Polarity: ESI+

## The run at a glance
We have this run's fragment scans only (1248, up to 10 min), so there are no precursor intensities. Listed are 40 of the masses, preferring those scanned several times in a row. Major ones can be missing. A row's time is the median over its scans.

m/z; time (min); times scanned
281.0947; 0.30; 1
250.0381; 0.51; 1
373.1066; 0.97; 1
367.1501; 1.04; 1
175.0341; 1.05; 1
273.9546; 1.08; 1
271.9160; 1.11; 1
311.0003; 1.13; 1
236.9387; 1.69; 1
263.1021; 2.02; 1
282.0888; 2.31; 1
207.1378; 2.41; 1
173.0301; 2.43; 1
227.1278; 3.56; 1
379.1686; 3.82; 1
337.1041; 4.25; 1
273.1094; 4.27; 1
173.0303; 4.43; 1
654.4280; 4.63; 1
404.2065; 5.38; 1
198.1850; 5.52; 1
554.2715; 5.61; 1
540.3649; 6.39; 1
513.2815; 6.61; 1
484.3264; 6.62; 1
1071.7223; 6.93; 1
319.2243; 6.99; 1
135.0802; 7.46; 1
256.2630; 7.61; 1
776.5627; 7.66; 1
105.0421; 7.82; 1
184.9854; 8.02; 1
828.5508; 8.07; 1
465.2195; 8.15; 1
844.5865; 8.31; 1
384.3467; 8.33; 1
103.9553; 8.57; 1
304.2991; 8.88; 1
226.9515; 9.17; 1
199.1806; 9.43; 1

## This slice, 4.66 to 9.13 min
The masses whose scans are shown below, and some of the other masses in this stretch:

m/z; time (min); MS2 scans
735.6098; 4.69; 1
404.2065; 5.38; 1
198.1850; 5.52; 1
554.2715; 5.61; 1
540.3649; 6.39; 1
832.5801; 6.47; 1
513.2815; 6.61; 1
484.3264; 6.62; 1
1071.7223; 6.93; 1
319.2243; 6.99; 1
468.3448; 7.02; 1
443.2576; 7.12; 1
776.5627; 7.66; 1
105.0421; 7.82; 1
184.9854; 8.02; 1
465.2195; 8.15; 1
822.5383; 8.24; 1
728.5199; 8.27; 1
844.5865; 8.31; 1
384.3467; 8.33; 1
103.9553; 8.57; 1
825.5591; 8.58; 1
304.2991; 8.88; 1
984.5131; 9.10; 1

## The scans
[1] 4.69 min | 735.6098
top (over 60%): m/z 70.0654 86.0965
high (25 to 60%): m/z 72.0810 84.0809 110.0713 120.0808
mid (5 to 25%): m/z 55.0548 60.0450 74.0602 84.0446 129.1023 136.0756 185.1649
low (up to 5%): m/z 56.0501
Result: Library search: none. No formula scored well. Fragments with one fitting formula: 136.0756 C8H10NO+, 129.1023 C6H13N2O+, 120.0808 C8H10N+, 110.0713 C5H8N3+, 86.0965 C5H12N+, 84.0809 C5H10N+, 84.0446 C4H6NO+, 74.0602 C3H8NO+, 72.0810 C4H10N+, 70.0654 C4H8N+, 60.0450 C2H6NO+, 55.0548 C4H7+. Commonly read as 120.0808 (phenylalanine immonium), 110.0713 (histidine immonium), 84.0809 (lysine or pipecolate immonium), though other structures fit.

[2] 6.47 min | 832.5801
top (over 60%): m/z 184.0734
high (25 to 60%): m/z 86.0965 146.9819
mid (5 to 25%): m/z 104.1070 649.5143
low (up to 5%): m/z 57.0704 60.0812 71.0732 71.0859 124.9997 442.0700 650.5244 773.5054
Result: [M+H]+ of PC 40:7, C48H82NO8P.
Peak formulas, by exact mass:
649.5143 C36H74O7P+
184.0734 C5H15NO4P+
124.9997 C2H6O4P+
104.1070 C5H14NO+
86.0965 C5H12N+

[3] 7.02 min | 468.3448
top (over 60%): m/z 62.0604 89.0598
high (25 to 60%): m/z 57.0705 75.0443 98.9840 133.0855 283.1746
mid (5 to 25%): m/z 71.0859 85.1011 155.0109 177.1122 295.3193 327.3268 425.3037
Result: The ion is C23H51NO6P+. Class: Glycerophospholipids. May be an in-source fragment.
Peak formulas, by exact mass:
425.3037 C21H46O6P+ loss of C2H5N
327.3268 C21H43O2+
155.0109 C3H8O5P+
98.9840 H4O4P+
85.1011 C6H13+
75.0443 C3H7O2+
71.0859 C5H11+
62.0604 C2H8NO+
57.0705 C4H9+

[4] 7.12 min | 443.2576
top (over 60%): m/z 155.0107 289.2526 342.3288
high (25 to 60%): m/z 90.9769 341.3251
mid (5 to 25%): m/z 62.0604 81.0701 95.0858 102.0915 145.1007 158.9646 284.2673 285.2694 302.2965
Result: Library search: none. No formula scored well. Fragments with one fitting formula: 145.1007 C11H13+, 102.0915 C5H12NO+, 95.0858 C7H11+, 81.0701 C6H9+, 62.0604 C2H8NO+.

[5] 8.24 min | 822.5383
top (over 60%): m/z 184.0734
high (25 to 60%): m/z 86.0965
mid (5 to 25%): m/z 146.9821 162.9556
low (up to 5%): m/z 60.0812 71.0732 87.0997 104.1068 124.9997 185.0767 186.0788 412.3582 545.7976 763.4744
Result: Tentative composition C42H83KNNaO8P+. Another ion of the same compound would help confirm this.
Peak formulas, by exact mass:
146.9821 C2H5NaO4P+
86.0965 C5H12N+

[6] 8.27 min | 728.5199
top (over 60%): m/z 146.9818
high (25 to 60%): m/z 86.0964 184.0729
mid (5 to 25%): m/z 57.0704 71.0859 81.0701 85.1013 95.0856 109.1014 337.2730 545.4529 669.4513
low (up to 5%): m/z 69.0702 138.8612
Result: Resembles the [M+Na]+ spectrum of PC 34:1 (m/z 782.5670); the precursor differs by -C4H6. So [M+Na]+ of C38H76NO8P. Treat the relationship as a lead only.
Peak formulas, by exact mass:
545.4529 C33H62NaO4+
146.9818 C2H5NaO4P+
109.1014 C8H13+
95.0856 C7H11+
86.0964 C5H12N+
81.0701 C6H9+
71.0859 C5H11+
69.0702 C5H9+
57.0704 C4H9+

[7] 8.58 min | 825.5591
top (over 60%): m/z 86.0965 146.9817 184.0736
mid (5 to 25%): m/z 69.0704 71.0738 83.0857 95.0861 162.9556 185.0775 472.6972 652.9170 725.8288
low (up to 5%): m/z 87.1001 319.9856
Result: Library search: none. No formula scored well. Fragments with one fitting formula: 95.0861 C7H11+, 86.0965 C5H12N+, 83.0857 C6H11+, 69.0704 C5H9+.

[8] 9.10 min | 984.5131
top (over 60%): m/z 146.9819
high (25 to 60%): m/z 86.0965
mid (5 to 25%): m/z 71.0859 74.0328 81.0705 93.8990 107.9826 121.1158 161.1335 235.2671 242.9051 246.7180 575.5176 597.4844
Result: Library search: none. No formula scored well. Fragments with one fitting formula: 86.0965 C5H12N+, 81.0705 C6H9+, 71.0859 C5H11+. Commonly read as 86.0965 (leucine or isoleucine immonium), though other structures fit.

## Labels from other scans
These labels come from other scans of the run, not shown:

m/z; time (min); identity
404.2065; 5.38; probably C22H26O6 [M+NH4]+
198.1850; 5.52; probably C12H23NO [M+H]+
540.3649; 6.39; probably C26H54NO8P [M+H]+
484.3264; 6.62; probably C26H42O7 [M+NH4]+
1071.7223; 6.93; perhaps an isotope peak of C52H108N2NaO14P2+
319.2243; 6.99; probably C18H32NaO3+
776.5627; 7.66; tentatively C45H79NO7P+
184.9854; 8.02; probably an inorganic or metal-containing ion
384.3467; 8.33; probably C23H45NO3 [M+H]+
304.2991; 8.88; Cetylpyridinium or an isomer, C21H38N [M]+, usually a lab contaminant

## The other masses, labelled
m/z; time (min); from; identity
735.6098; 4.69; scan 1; unknown
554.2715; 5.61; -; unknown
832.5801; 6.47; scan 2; PC 40:7, C48H82NO8P [M+H]+
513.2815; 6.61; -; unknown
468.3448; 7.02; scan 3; C23H51NO6P+
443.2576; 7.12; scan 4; unknown
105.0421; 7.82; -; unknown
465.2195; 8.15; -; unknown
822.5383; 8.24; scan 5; tentatively C42H83KNNaO8P+
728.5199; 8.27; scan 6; probably C38H76NO8P [M+Na]+
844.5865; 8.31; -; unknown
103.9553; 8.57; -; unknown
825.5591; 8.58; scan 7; unknown
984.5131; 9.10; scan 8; unknown